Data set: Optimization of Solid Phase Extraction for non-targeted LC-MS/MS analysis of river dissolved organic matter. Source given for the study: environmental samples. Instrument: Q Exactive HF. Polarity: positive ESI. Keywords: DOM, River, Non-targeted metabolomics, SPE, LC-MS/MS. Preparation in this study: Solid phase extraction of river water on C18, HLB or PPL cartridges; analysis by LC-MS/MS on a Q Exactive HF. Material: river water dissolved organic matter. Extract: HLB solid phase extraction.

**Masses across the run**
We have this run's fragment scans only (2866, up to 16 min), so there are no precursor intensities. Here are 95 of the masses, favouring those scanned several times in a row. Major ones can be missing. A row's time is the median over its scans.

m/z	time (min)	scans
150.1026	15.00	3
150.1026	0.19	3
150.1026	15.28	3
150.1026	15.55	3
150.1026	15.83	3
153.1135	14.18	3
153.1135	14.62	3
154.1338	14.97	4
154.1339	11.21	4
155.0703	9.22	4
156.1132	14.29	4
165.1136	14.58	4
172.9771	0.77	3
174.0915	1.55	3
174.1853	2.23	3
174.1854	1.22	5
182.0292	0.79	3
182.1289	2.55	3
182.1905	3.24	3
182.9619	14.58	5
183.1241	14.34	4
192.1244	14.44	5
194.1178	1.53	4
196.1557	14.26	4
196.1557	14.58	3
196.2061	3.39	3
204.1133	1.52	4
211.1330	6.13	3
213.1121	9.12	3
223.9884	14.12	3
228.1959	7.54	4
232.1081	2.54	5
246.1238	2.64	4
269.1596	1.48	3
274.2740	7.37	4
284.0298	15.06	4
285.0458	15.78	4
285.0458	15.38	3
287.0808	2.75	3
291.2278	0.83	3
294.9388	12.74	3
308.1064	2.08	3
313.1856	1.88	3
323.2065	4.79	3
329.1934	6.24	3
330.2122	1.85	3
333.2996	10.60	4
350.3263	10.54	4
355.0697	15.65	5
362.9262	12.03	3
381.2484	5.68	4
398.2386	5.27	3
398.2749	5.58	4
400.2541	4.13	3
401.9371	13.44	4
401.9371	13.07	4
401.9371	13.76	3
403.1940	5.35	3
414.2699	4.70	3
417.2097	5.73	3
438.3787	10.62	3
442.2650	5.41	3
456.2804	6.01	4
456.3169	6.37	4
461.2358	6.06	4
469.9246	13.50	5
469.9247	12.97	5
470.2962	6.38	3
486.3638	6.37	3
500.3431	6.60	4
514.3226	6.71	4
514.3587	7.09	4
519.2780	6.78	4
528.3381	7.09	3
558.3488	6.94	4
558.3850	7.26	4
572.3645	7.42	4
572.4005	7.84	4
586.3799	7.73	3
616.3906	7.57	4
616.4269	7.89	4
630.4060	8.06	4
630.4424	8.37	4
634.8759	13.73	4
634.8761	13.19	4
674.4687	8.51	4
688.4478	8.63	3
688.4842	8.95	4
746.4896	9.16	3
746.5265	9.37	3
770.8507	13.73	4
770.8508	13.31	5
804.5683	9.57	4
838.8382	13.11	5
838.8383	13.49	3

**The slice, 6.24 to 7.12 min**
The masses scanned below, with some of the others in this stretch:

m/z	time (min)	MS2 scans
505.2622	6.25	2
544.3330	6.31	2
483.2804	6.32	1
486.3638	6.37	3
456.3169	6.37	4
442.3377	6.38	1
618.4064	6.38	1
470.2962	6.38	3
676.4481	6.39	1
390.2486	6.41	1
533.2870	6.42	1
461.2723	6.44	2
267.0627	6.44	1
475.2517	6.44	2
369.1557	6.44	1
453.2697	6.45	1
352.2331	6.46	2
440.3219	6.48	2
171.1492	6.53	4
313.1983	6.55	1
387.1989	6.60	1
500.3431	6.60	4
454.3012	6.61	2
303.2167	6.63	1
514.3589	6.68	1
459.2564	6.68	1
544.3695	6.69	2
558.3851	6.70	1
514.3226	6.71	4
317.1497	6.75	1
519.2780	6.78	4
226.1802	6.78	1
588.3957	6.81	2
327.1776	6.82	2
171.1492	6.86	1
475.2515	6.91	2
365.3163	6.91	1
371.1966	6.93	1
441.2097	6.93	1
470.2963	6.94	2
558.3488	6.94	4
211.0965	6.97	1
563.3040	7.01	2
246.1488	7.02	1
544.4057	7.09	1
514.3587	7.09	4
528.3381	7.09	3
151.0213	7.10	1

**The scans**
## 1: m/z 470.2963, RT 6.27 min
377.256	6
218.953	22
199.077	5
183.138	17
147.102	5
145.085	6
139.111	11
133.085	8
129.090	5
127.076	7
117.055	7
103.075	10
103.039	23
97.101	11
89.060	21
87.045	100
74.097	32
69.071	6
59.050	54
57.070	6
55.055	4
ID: Tentative composition C21H44NO10+.
Assigned peaks: 57.070 C4H9+; 59.050 C3H7O+; 69.071 C5H9+; 74.097 C4H12N+; 87.045 C4H7O2+; 89.060 C4H9O2+; 97.101 C7H13+; 103.039 C4H7O3+; 103.075 C5H11O2+; 117.055 C5H9O3+; 127.076 C7H11O2+; 133.085 C6H13O3+; 139.111 C9H15O+; 145.085 C7H13O3+; 147.102 C7H15O3+; 183.138 C11H19O2+

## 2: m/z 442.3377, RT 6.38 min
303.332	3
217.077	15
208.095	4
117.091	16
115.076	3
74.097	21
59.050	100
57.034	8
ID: The ion is C21H48NO8+.
Assigned peaks: 57.034 C3H5O+; 59.050 C3H7O+; 117.091 C6H13O2+

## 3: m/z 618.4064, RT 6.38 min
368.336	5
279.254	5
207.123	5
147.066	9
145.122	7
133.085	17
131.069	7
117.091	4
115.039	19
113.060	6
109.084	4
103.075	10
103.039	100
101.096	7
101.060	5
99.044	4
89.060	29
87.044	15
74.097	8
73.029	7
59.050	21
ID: Ion C28H60NO13+, likely [M+NH4]+ of C28H56O13; structure open. Likely class: Carboxylic acids and derivatives.
Assigned peaks: 59.050 C3H7O+; 73.029 C3H5O2+; 87.044 C4H7O2+; 89.060 C4H9O2+; 99.044 C5H7O2+; 101.060 C5H9O2+; 101.096 C6H13O+; 103.039 C4H7O3+; 103.075 C5H11O2+; 113.060 C6H9O2+; 115.039 C5H7O3+; 117.091 C6H13O2+; 131.069 C6H11O3+; 133.085 C6H13O3+; 145.122 C8H17O2+; 147.066 C6H11O4+; 207.123 C9H19O5+

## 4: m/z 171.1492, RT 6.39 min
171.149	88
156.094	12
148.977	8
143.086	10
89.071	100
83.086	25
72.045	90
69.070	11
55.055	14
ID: Ion C9H19N2O+, likely [M+H]+ of C9H18N2O; structure open.
Structure candidates for C9H18N2O [M+H]+, most likely first: 0.37 3-Cyclohexyl-1,1-dimethylurea, CN(C)C(=O)NC1CCCCC1; 0.63 other
Assigned peaks: 55.055 C4H7+; 69.070 C5H9+; 72.045 C3H6NO+; 83.086 C6H11+; 89.071 C3H9N2O+; 171.149 C9H19N2O+ precursor

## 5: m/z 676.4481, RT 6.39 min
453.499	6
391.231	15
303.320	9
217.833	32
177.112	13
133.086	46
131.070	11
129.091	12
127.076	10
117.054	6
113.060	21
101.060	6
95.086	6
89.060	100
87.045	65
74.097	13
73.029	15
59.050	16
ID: Ion C31H66NO14+, likely [M+NH4]+ of C31H62O14; structure open.
Assigned peaks: 59.050 C3H7O+; 73.029 C3H5O2+; 87.045 C4H7O2+; 89.060 C4H9O2+; 95.086 C7H11+; 101.060 C5H9O2+; 113.060 C6H9O2+; 117.054 C5H9O3+; 127.076 C7H11O2+; 129.091 C7H13O2+; 131.070 C6H11O3+; 133.086 C6H13O3+; 177.112 C8H17O4+

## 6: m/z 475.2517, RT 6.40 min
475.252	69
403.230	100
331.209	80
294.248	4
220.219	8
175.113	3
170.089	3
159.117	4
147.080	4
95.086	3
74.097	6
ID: Ion C21H40NaO10+, likely [M+Na]+ of C21H40O10; structure open.
Assigned peaks: 331.209 C15H32NaO6+; 403.230 C18H36NaO8+; 475.252 C21H40NaO10+ precursor

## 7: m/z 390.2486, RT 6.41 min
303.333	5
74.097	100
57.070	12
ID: Tentative composition C19H36NO7+.
Assigned peaks: 57.070 C4H9+; 74.097 C4H12N+

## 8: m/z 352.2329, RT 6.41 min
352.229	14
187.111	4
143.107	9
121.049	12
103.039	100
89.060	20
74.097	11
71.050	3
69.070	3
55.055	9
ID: Tentative composition C16H34NO7+.
Assigned peaks: 55.055 C4H7+; 89.060 C4H9O2+; 103.039 C4H7O3+; 121.049 C4H9O4+; 143.107 C8H15O2+

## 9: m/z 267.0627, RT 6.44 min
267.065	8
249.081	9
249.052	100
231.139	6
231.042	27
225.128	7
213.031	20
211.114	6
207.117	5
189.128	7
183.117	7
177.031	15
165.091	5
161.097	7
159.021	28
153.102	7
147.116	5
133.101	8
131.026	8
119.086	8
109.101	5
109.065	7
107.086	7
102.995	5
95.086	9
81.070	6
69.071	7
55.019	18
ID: Tentatively 3-[bis(2-carboxyethyl)phosphoryl]propanoic acid, O=C(O)CCP(=O)(CCC(=O)O)CCC(=O)O (C9H15O7P, [M+H]+). Likely class: Carboxylic acids and derivatives.
Structure candidates for C9H15O7P [M+H]+, most likely first: 0.52 3-[bis(2-carboxyethyl)phosphoryl]propanoic acid, O=C(O)CCP(=O)(CCC(=O)O)CCC(=O)O; 0.48 other
Assigned peaks: 55.019 C3H3O+; 69.071 C5H9+; 81.070 C6H9+; 95.086 C7H11+; 107.086 C8H11+; 109.065 C7H9O+; 109.101 C8H13+; 119.086 C9H11+; 159.021 C6H8O3P+; 177.031 C6H10O4P+; 213.031 C9H10O4P+; 231.042 C9H12O5P+; 249.052 C9H14O6P+; 267.065 C9H16O7P+ precursor

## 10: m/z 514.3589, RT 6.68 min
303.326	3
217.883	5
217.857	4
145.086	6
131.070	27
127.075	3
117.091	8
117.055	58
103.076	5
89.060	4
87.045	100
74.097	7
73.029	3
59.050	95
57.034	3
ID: Low-mass fragments fit 145.086 C7H13O3+, 131.070 C6H11O3+, 117.091 C6H13O2+, 117.055 C5H9O3+, 87.045 C4H7O2+, 74.097 C4H12N+.

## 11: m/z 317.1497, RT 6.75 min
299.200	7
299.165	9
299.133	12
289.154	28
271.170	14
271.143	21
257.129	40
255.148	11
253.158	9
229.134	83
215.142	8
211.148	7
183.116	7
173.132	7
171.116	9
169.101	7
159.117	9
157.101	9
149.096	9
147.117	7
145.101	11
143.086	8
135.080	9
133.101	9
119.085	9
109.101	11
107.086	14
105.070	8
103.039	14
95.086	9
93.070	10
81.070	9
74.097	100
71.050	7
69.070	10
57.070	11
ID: Tentative composition C17H21N2O4+.
Assigned peaks: 57.070 C4H9+; 69.070 C5H9+; 71.050 C4H7O+; 74.097 C4H12N+; 81.070 C6H9+; 93.070 C7H9+; 95.086 C7H11+; 103.039 C4H7O3+; 105.070 C8H9+; 107.086 C8H11+; 109.101 C8H13+; 119.085 C9H11+; 133.101 C10H13+; 135.080 C9H11O+; 143.086 C11H11+; 145.101 C11H13+; 147.117 C11H15+; 149.096 C10H13O+; 157.101 C12H13+; 159.117 C12H15+; 169.101 C13H13+; 171.116 C13H15+; 183.116 C14H15+; 211.148 C16H19+; 229.134 C14H17N2O+; 257.129 C15H17N2O2+

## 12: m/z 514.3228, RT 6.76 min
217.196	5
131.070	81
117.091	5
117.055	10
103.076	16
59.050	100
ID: Ion C23H48NO11+, likely [M+NH4]+ of C23H44O11; structure open.
Assigned peaks: 59.050 C3H7O+; 103.076 C5H11O2+; 117.055 C5H9O3+; 117.091 C6H13O2+; 131.070 C6H11O3+; 217.196 C16H25+

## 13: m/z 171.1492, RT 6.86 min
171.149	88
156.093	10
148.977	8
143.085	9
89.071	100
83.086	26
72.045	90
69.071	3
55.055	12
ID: Ion C9H19N2O+, likely [M+H]+ of C9H18N2O; structure open.
Structure candidates for C9H18N2O [M+H]+, most likely first: 0.24 3-Cyclohexyl-1,1-dimethylurea, CN(C)C(=O)NC1CCCCC1; 0.76 other
Assigned peaks: 55.055 C4H7+; 72.045 C3H6NO+; 83.086 C6H11+; 89.071 C3H9N2O+; 171.149 C9H19N2O+ precursor

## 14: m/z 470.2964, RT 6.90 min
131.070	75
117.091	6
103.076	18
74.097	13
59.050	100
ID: Ion C21H44NO10+, likely [M+NH4]+ of C21H40O10; structure open.
Assigned peaks: 59.050 C3H7O+; 103.076 C5H11O2+; 117.091 C6H13O2+; 131.070 C6H11O3+

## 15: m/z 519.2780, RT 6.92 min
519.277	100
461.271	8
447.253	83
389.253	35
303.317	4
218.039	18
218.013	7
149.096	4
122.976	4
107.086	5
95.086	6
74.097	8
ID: Comes out with scan 12, and the two masses fit one molecule, C23H44O11, as [M+NH4]+ there and [M+Na]+ here. The ion is then C23H44NaO11+.

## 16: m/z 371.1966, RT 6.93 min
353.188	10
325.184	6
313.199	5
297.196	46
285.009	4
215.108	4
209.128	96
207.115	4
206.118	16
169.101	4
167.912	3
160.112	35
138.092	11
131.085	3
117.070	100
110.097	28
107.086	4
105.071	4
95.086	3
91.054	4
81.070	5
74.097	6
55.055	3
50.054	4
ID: Neutral losses: C2H2O3 to 297.196. Low-mass fragments fit 160.112 C11H14N+, 138.092 C8H12NO+, 117.070 C9H9+, 110.097 C7H12N+, 74.097 C4H12N+.

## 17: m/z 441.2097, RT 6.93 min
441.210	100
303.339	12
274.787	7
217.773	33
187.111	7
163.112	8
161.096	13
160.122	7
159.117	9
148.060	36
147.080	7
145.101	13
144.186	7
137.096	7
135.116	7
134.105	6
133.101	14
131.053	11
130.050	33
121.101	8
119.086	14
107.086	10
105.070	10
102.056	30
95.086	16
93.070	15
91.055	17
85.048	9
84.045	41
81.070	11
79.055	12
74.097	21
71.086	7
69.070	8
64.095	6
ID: Tentative composition C20H34NaO9+. The call may need more than this one scan.

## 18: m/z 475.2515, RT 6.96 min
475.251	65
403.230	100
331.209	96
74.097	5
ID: Comes out with scan 14, and together they fit one molecule, C21H40O10, as [M+NH4]+ there and [M+Na]+ here. That would make the ion C21H40NaO10+.
Assigned peaks: 331.209 C15H32NaO6+; 403.230 C18H36NaO8+; 475.251 C21H40NaO10+ precursor

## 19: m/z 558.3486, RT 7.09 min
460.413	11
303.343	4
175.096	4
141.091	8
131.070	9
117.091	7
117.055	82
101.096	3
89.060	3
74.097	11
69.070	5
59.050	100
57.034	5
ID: Ion C25H52NO12+, likely [M+NH4]+ of C25H48O12; structure open.
Assigned peaks: 57.034 C3H5O+; 59.050 C3H7O+; 69.070 C5H9+; 117.055 C5H9O3+; 117.091 C6H13O2+; 131.070 C6H11O3+; 141.091 C8H13O2+

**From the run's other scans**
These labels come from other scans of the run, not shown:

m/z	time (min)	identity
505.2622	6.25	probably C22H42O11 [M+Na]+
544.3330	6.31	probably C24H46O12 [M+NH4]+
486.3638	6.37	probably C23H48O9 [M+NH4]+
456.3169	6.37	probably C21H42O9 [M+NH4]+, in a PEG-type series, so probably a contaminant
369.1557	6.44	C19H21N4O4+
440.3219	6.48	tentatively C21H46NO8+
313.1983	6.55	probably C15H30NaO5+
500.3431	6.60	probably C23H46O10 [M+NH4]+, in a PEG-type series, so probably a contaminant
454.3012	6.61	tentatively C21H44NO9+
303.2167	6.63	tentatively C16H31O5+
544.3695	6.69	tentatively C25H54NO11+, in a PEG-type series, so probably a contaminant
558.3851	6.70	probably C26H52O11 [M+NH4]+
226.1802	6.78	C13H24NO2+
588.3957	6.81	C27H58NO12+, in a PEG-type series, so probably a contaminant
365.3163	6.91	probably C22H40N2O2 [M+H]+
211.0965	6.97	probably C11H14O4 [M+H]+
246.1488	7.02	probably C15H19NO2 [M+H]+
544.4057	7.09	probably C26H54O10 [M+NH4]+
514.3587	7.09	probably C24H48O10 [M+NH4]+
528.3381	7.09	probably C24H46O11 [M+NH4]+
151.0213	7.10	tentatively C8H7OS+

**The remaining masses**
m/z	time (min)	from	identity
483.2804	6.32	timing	probably [M+H]+ of the molecule that gives 505.2622 (C22H42O11)
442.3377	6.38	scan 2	C21H48NO8+
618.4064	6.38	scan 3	probably C28H56O13 [M+NH4]+, in a PEG-type series, so probably a contaminant
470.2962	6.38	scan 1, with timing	probably [M+NH4]+ of the molecule that gives 475.2517 (C21H40O10)
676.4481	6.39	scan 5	probably C31H62O14 [M+NH4]+, in a PEG-type series, so probably a contaminant
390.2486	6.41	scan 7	tentatively C19H36NO7+
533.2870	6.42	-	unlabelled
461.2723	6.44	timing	probably [M+Na]+ of the molecule that gives 456.3169 (C21H42O9), in a PEG-type series, so probably a contaminant
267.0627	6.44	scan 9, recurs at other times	tentatively 3-[bis(2-carboxyethyl)phosphoryl]propanoic acid, C9H15O7P [M+H]+ (perhaps background, or a peak's tail)
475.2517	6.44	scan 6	probably C21H40O10 [M+Na]+
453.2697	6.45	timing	probably [M+H]+ of the molecule that gives 475.2517 (C21H40O10)
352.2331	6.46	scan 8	tentatively C16H34NO7+
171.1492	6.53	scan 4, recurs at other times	probably C9H18N2O [M+H]+ (perhaps background, or a peak's tail)
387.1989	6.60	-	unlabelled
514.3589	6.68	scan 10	unlabelled
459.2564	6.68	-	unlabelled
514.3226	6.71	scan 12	probably C23H44O11 [M+NH4]+, in a PEG-type series, so probably a contaminant
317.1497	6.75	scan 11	tentatively C17H21N2O4+
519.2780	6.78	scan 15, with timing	probably [M+Na]+ of the molecule that gives 514.3226 (C23H44O11), in a PEG-type series, so probably a contaminant
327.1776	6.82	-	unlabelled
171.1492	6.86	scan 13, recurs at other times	probably C9H18N2O [M+H]+ (perhaps background, or a peak's tail)
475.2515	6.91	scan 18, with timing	probably [M+Na]+ of the molecule that gives 470.2963 (C21H40O10), in a PEG-type series, so probably a contaminant
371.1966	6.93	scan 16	unlabelled
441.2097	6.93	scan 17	tentatively C20H34NaO9+
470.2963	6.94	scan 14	probably C21H40O10 [M+NH4]+, in a PEG-type series, so probably a contaminant
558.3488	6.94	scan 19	probably C25H48O12 [M+NH4]+, in a PEG-type series, so probably a contaminant
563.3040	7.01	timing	probably [M+Na]+ of the molecule that gives 558.3488 (C25H48O12), in a PEG-type series, so probably a contaminant

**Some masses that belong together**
- At 6.25 min, 2 masses probably come from one molecule, C22H42O11: 505.2622 [M+Na]+ and 483.2804 [M+H]+.
- At 6.37 min, 2 masses probably come from one molecule, C21H42O9, in a PEG-type series, so probably a contaminant: 456.3169 [M+NH4]+ and 461.2723 [M+Na]+.
- At 6.44 min, 3 masses probably come from one molecule, C21H40O10: 475.2517 [M+Na]+, 453.2697 [M+H]+ and 470.2962 [M+NH4]+.
- At 6.71 min, 2 masses probably come from one molecule, C23H44O11, in a PEG-type series, so probably a contaminant: 514.3226 [M+NH4]+ and 519.2780 [M+Na]+.
- At 6.94 min, 2 masses probably come from one molecule, C21H40O10, in a PEG-type series, so probably a contaminant: 470.2963 [M+NH4]+ and 475.2515 [M+Na]+.
- At 6.94 min, 2 masses probably come from one molecule, C25H48O12, in a PEG-type series, so probably a contaminant: 558.3488 [M+NH4]+ and 563.3040 [M+Na]+.